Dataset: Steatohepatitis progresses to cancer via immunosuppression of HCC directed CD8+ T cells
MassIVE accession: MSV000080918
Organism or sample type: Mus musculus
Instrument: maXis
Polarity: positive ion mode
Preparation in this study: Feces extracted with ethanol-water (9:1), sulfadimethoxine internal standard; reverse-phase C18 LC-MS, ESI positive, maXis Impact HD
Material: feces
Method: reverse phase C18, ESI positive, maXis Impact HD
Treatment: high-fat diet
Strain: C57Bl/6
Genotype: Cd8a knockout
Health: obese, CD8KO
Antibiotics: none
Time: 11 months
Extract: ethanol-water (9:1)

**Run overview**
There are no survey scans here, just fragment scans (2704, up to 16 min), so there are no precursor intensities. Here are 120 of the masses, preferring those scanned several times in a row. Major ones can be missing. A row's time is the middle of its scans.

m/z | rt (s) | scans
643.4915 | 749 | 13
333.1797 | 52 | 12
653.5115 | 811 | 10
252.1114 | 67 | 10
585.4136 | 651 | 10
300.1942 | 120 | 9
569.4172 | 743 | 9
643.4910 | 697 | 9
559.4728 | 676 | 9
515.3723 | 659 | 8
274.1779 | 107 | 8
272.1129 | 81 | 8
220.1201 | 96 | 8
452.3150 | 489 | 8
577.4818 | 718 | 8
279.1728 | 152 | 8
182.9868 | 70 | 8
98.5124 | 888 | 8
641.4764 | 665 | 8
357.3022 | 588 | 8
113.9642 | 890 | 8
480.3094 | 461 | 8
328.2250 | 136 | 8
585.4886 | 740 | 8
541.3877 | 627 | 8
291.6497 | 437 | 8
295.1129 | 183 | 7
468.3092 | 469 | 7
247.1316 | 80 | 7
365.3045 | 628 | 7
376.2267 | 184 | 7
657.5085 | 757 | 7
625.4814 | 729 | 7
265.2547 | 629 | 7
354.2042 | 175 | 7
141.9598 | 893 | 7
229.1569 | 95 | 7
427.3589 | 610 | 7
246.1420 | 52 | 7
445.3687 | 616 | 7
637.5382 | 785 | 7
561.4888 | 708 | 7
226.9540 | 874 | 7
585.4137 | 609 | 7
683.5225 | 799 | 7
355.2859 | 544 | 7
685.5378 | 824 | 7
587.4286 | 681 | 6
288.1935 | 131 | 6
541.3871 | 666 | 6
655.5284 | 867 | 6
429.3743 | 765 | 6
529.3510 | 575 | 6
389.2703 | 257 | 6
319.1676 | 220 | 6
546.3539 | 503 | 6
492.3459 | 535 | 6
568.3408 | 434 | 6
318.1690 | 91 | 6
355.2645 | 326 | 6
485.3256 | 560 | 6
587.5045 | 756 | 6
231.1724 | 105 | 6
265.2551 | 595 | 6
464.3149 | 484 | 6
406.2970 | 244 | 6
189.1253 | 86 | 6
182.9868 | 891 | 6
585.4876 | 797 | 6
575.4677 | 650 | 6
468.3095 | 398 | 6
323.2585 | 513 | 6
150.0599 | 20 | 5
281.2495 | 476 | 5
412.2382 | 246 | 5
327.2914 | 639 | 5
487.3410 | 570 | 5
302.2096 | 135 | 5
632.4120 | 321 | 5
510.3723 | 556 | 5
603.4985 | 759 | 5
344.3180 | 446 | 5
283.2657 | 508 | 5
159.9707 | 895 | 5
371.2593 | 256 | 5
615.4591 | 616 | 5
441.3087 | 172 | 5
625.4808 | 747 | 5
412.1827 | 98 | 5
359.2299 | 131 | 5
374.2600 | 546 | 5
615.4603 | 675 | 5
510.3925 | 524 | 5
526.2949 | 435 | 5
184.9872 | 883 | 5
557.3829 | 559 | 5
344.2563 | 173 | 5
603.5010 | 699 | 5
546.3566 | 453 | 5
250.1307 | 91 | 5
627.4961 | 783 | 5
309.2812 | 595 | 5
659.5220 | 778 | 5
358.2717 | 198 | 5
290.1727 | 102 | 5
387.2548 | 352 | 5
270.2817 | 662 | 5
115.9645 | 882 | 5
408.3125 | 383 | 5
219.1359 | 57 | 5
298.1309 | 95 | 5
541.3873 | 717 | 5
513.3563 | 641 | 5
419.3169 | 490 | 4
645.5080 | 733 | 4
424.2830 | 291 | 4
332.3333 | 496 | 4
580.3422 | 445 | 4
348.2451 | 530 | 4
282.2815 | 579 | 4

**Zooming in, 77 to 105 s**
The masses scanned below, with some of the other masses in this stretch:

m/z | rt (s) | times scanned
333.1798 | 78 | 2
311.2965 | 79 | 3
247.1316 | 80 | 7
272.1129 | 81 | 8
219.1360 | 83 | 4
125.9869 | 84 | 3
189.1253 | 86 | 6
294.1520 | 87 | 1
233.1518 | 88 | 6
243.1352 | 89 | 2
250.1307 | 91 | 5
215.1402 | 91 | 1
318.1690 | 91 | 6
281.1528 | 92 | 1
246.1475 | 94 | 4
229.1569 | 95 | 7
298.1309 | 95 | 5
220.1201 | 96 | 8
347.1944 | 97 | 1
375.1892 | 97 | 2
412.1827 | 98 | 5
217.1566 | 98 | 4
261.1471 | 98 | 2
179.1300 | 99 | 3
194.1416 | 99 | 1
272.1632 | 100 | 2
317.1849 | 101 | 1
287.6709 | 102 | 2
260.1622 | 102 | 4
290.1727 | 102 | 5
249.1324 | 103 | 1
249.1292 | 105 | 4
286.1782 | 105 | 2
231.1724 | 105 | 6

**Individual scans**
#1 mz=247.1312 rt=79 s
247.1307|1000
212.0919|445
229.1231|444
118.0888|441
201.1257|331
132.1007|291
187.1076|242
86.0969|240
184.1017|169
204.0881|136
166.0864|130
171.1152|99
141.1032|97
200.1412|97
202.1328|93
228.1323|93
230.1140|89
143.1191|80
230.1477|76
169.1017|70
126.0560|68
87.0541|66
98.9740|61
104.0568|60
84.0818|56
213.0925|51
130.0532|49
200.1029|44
C10H19N2O5+; most likely C10H18N2O5 as [M+H]+. No structure assigned. Class: Carboxylic acids and derivatives.
Assigned peaks: m/z 247.1307 precursor; m/z 212.0919 C10H14NO4+ (H2O + NH3 lost); m/z 204.0881 C8H14NO5+ (C2H5N lost); m/z 201.1257 C9H17N2O3+ (CH2O2 lost); m/z 187.1076 C8H15N2O3+ (C2H4O2 lost); m/z 171.1152 C8H15N2O2+ (C2H4O3 lost); m/z 166.0864 C9H12NO2+; m/z 143.1191 C7H15N2O+; m/z 141.1032 C7H13N2O+; m/z 126.0560 C6H8NO2+; m/z 86.0969 C5H12N+; m/z 84.0818 C5H10N+
Possible structures for C10H18N2O5 [M+H]+ (probability): gamma-glutamylvaline, CC(C)C(NC(=O)CCC(N)C(=O)O)C(=O)O 0.15; not listed 0.85

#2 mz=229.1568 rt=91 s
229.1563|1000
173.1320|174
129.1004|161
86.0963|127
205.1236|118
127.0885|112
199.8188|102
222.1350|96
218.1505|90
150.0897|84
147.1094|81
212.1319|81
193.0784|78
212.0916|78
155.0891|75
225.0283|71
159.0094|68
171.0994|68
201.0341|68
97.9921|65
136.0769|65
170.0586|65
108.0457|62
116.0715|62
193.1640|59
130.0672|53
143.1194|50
The ion is C11H21N2O3+. A better scan would help confirm this.

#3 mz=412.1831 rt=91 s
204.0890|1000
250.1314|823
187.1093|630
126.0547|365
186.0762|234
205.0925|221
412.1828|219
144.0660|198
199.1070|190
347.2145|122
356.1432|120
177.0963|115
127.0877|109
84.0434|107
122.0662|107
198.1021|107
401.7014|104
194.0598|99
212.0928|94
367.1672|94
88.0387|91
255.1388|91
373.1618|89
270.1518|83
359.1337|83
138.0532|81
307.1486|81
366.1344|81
C16H30NO11+; most likely C16H29NO11 as [M+H]+. No structure assigned. Class: Organooxygen compounds.
Assigned peaks: m/z 412.1828 precursor; m/z 359.1337 C16H23O9+ (2 H2O + NH3 lost); m/z 250.1314 C10H20NO6+; m/z 212.0928 C10H14NO4+; m/z 204.0890 C8H14NO5+; m/z 194.0598 C13H8NO+; m/z 186.0762 C8H12NO4+; m/z 144.0660 C6H10NO3+; m/z 126.0547 C6H8NO2+; m/z 88.0387 C3H6NO2+
Possible structures for C16H29NO11 [M+H]+ (probability): CCOC1OC(CO)C(O)C(OC2OC(CO)C(O)C(O)C2NC(C)=O)C1O 0.21; COC1OC(CO)C(O)C(OC)C1OC1OC(CO)C(O)C(O)C1NC(C)=O 0.09; COOC1OC(OC2C(O)C(CO)OC(OC)C2NC(C)=O)C(O)C(O)C1C 0.03; not listed 0.67

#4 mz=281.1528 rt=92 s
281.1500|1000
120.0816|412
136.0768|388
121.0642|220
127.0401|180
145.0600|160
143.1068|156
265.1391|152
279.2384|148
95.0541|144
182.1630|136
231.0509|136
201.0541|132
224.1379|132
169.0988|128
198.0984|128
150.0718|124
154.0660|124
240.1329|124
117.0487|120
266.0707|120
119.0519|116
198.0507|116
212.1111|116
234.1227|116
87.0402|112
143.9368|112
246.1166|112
Best ion formula, uncertain: C14H21N2O4+. A better scan would help confirm this.

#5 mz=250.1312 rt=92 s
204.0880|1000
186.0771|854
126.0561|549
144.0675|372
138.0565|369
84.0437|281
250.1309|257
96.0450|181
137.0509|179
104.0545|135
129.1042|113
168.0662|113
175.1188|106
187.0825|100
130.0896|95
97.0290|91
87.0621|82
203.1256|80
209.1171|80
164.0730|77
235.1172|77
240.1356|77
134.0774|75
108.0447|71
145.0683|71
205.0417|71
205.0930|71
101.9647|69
Tentatively CCOC1OC(CO)C(O)C(O)C1NC(C)=O (C10H19NO6, [M+H]+). Class: Organooxygen compounds.
Assigned peaks: m/z 250.1309 precursor; m/z 204.0880 C8H14NO5+ (C2H6O lost); m/z 186.0771 C8H12NO4+; m/z 168.0662 C8H10NO3+; m/z 144.0675 C6H10NO3+; m/z 138.0565 C7H8NO2+; m/z 126.0561 C6H8NO2+; m/z 108.0447 C6H6NO+; m/z 97.0290 C5H5O2+; m/z 96.0450 C5H6NO+; m/z 84.0437 C4H6NO+
Possible structures for C10H19NO6 [M+H]+ (probability): CCOC1OC(CO)C(O)C(O)C1NC(C)=O 0.58; not listed 0.42

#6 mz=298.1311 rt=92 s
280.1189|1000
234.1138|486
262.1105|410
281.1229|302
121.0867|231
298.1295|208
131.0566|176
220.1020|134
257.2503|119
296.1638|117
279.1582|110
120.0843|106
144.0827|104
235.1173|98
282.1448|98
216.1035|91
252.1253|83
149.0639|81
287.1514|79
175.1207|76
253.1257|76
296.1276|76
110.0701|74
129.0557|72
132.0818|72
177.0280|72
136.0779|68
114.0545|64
C14H20NO6+; most likely C14H19NO6 as [M+H]+. No structure assigned. Class: Carboxylic acids and derivatives. A better scan would help confirm this.
Assigned peaks: m/z 280.1189 C14H18NO5+ (H2O lost); m/z 262.1105 C14H16NO4+ (2 H2O lost); m/z 252.1253 C13H18NO4+ (CH2O2 lost); m/z 234.1138 C13H16NO3+ (CH2O2 + H2O lost); m/z 216.1035 C13H14NO2+; m/z 144.0827 C10H10N+; m/z 132.0818 C9H10N+; m/z 129.0557 C6H9O3+; m/z 121.0867 C5H13O3+; m/z 114.0545 C5H8NO2+
Possible structures for C14H19NO6 [M+H]+ (probability): O=C(O)C(Cc1ccccc1)NCC1(O)OCC(O)C1O 0.20; O=C(O)C(Cc1ccccc1)NCC(=O)C(O)C(O)CO 0.09; not listed 0.71

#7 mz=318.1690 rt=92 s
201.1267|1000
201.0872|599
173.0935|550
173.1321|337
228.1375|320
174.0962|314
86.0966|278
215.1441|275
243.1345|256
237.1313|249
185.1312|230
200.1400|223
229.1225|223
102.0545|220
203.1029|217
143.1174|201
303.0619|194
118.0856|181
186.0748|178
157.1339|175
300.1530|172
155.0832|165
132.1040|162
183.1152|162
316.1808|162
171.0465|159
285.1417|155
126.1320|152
C13H24N3O6+; most likely C13H23N3O6 as [M+H]+. No structure assigned. A better scan would help confirm this.
Assigned peaks: m/z 243.1345 C11H19N2O4+ (C2H5NO2 lost); m/z 203.1029 C8H15N2O4+; m/z 201.0872 C8H13N2O4+; m/z 200.1400 C9H18N3O2+; m/z 183.1152 C9H15N2O2+; m/z 173.0935 C7H13N2O3+; m/z 157.1339 C8H17N2O+; m/z 155.0832 C7H11N2O2+; m/z 143.1174 C7H15N2O+; m/z 132.1040 C6H14NO2+; m/z 118.0856 C5H12NO2+; m/z 102.0545 C4H8NO2+; m/z 86.0966 C5H12N+

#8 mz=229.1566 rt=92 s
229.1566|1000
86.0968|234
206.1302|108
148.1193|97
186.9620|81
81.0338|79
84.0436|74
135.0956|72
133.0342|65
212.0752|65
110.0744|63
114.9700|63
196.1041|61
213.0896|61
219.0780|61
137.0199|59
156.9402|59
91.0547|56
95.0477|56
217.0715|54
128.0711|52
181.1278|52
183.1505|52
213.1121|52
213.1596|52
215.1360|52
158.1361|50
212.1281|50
The ion is C11H21N2O3+. A better scan would help confirm this.

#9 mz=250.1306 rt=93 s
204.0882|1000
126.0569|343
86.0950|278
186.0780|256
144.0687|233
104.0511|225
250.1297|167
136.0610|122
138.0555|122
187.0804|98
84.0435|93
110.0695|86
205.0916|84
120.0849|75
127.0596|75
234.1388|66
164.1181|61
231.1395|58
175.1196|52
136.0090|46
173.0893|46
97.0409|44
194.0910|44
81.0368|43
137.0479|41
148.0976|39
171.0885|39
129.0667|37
Best ion formula, uncertain: C10H20NO6+. A better scan would help confirm this.
Assigned peaks: m/z 250.1297 precursor; m/z 204.0882 C8H14NO5+ (C2H6O lost); m/z 186.0780 C8H12NO4+; m/z 138.0555 C7H8NO2+; m/z 136.0610 C4H10NO4+; m/z 126.0569 C6H8NO2+; m/z 104.0511 C7H6N+; m/z 84.0435 C4H6NO+
Possible structures for C10H19NO6 [M+H]+ (probability): CCOC1OC(CO)C(O)C(O)C1NC(C)=O 0.25; COC1OC(CO)C(O)C(OC)C1NC(C)=O 0.11; not listed 0.64

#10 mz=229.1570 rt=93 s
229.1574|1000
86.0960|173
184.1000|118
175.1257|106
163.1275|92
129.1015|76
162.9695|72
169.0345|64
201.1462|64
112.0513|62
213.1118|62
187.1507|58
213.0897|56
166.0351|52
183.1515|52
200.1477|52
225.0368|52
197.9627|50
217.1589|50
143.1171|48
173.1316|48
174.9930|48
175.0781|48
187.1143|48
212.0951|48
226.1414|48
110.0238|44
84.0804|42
Best ion formula, uncertain: C11H21N2O3+. A better scan would help confirm this.

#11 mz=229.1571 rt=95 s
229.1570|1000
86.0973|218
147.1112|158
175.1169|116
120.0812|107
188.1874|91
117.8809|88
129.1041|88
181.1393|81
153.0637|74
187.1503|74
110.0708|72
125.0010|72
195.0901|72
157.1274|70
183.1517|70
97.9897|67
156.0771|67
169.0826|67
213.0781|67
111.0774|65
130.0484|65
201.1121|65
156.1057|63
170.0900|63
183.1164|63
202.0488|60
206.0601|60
The ion is C11H21N2O3+. A better scan would help confirm this.

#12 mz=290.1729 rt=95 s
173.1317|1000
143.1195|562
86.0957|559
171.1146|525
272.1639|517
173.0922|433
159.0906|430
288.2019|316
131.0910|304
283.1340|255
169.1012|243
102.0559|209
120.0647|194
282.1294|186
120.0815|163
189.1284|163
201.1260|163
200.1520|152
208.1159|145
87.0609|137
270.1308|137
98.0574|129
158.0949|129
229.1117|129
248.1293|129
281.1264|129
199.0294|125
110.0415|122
The ion is C12H24N3O5+. A better scan would help confirm this.

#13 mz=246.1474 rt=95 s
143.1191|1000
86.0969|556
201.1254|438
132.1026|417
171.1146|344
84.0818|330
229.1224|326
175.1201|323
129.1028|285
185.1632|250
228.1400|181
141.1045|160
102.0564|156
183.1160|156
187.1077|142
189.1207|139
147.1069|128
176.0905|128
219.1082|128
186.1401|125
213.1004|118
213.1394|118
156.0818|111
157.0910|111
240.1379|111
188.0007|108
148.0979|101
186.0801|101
C10H20N3O4+; most likely C10H19N3O4 as [M+H]+. No structure assigned. A better scan would help confirm this.
Assigned peaks: m/z 201.1254 C9H17N2O3+ (CH3NO lost); m/z 187.1077 C8H15N2O3+ (C2H5NO lost); m/z 171.1146 C8H15N2O2+ (C2H5NO2 lost); m/z 148.0979 C6H14NO3+ (C4H6N2O lost); m/z 143.1191 C7H15N2O+; m/z 132.1026 C6H14NO2+; m/z 129.1028 C6H13N2O+; m/z 102.0564 C4H8NO2+; m/z 86.0969 C5H12N+; m/z 84.0818 C5H10N+
Possible structures for C10H19N3O4 [M+H]+ (probability): Gly-Leu-Gly, CC(C)CC(NC(=O)CN)C(=O)NCC(=O)O 0.23; Gly-Gly-Ile, CCC(C)C(NC(=O)CNC(=O)CN)C(=O)O 0.05; Asparaginyl-Isoleucine, CCC(C)C(NC(=O)C(N)CC(N)=O)C(=O)O 0.05; not listed 0.67

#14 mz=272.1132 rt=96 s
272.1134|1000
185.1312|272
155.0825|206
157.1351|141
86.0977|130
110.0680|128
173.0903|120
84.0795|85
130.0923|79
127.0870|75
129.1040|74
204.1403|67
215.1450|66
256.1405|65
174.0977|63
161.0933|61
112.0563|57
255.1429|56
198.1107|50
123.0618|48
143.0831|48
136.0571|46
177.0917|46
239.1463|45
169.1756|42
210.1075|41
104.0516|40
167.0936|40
Best ion formula, uncertain: C10H19NNaO6+. Another ion of the same compound would help confirm this.

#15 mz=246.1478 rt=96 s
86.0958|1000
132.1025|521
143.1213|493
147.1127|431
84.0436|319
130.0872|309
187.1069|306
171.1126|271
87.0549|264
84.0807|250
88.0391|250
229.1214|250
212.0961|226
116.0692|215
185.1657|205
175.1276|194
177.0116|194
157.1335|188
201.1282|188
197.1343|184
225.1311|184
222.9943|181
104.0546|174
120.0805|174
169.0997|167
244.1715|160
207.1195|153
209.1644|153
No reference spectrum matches. No formula scored well. Precursor loses NH3 to 229.1214, CH3NO to 201.1282. Fragments with one fitting formula: 88.0391 C3H6NO2+, 86.0958 C5H12N+, 84.0807 C5H10N+.

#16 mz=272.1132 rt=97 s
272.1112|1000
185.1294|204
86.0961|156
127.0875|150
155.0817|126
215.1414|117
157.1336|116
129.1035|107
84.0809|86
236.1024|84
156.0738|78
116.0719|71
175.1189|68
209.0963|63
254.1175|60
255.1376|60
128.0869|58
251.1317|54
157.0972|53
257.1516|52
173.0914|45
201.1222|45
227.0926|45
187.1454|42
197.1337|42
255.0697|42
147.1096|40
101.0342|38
Best ion formula, uncertain: C10H19NNaO6+. Another ion of the same compound would help confirm this.

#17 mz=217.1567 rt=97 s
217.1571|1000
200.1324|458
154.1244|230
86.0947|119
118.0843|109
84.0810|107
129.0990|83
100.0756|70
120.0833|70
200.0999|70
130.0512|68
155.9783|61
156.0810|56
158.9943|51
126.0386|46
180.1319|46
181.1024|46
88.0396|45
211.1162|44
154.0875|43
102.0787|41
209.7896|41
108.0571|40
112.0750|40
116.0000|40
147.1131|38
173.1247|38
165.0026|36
The ion is C10H21N2O3+. A better scan would help confirm this.

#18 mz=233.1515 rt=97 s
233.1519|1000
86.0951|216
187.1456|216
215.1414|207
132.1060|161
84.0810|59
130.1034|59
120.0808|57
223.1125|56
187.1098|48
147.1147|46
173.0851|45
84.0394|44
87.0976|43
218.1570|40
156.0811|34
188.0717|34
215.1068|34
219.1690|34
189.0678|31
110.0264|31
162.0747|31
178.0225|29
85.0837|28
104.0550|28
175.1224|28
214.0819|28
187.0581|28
The ion is C10H21N2O4+. A better scan would help confirm this.

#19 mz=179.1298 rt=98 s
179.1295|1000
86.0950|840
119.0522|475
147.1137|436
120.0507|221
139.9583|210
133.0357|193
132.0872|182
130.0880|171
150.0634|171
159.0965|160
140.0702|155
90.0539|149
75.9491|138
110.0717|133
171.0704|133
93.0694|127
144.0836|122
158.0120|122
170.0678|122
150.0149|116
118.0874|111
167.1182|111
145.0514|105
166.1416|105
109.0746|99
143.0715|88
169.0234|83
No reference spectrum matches. No formula scored well.

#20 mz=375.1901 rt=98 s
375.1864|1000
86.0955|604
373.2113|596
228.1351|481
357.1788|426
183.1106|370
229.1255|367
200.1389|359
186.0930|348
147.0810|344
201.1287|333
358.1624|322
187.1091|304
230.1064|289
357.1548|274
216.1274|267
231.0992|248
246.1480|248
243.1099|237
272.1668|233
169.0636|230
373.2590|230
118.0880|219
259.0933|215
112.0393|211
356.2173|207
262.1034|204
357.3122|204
C15H27N4O7+; most likely C15H26N4O7 as [M+H]+. No structure assigned. A better scan would help confirm this.
Assigned peaks: m/z 375.1864 precursor; m/z 358.1624 C15H24N3O7+ (NH3 lost); m/z 357.1788 C15H25N4O6+ (H2O lost); m/z 262.1034 C9H16N3O6+; m/z 259.0933 C10H15N2O6+; m/z 243.1099 C9H15N4O4+; m/z 231.0992 C9H15N2O5+; m/z 228.1351 C10H18N3O3+; m/z 200.1389 C9H18N3O2+; m/z 187.1091 C8H15N2O3+; m/z 186.0930 C12H12NO+; m/z 183.1106 C4H15N4O4+; m/z 147.0810 C10H11O+; m/z 118.0880 C5H12NO2+; m/z 112.0393 C5H6NO2+

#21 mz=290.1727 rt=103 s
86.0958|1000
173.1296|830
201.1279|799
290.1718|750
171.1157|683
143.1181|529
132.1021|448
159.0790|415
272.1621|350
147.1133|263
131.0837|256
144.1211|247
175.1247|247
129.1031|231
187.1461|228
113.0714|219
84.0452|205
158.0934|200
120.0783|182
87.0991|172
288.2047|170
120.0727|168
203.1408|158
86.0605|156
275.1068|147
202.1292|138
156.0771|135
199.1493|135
C12H24N3O5+; most likely C12H23N3O5 as [M+H]+. No structure assigned.
Assigned peaks: m/z 290.1718 precursor; m/z 272.1621 C12H22N3O4+ (H2O lost); m/z 203.1408 C9H19N2O3+ (C3H5NO2 lost); m/z 187.1461 C9H19N2O2+; m/z 175.1247 C11H15N2+; m/z 173.1296 C8H17N2O2+; m/z 158.0934 C6H12N3O2+; m/z 156.0771 C6H10N3O2+; m/z 147.1133 C6H15N2O2+; m/z 143.1181 C7H15N2O+; m/z 132.1021 C6H14NO2+; m/z 129.1031 C6H13N2O+; m/z 120.0783 C3H10N3O2+; m/z 113.0714 C5H9N2O+; m/z 86.0958 C5H12N+; m/z 86.0605 C4H8NO+; m/z 84.0452 C4H6NO+

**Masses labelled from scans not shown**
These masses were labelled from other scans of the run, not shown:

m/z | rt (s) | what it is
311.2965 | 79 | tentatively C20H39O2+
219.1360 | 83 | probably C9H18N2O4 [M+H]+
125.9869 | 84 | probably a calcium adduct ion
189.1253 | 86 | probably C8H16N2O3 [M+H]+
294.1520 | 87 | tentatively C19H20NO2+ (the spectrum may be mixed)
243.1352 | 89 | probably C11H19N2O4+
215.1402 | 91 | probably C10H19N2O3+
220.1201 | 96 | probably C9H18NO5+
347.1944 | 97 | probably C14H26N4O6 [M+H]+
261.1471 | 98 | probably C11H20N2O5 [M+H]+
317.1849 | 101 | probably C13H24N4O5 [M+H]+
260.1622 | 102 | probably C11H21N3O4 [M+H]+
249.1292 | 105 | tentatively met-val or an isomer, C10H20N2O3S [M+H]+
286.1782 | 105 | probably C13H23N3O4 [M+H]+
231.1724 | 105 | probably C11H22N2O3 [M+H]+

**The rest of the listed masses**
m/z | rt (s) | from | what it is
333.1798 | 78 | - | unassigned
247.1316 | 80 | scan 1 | probably C10H18N2O5 [M+H]+
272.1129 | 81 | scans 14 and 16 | tentatively C10H19NNaO6+
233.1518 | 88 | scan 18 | probably C10H21N2O4+
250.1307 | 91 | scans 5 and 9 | tentatively CCOC1OC(CO)C(O)C(O)C1NC(C)=O, C10H19NO6 [M+H]+
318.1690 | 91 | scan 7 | probably C13H23N3O6 [M+H]+
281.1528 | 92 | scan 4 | tentatively C14H21N2O4+
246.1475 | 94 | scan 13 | probably C10H19N3O4 [M+H]+
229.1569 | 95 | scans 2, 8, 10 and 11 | probably C11H21N2O3+
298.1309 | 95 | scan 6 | probably C14H19NO6 [M+H]+
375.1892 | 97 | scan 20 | probably C15H26N4O7 [M+H]+
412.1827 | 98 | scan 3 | probably C16H29NO11 [M+H]+
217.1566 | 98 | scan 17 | probably C10H21N2O3+
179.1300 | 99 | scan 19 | unassigned
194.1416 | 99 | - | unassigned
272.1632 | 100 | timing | probably [M+H-H2O]+ of the molecule that gives 290.1727 (C12H23N3O5)
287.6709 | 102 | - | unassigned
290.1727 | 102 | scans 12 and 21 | probably C12H23N3O5 [M+H]+
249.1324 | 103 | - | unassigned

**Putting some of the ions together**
- At 102 s, 2 masses probably come from one molecule, C12H23N3O5: 290.1727 [M+H]+ and 272.1632 [M+H-H2O]+.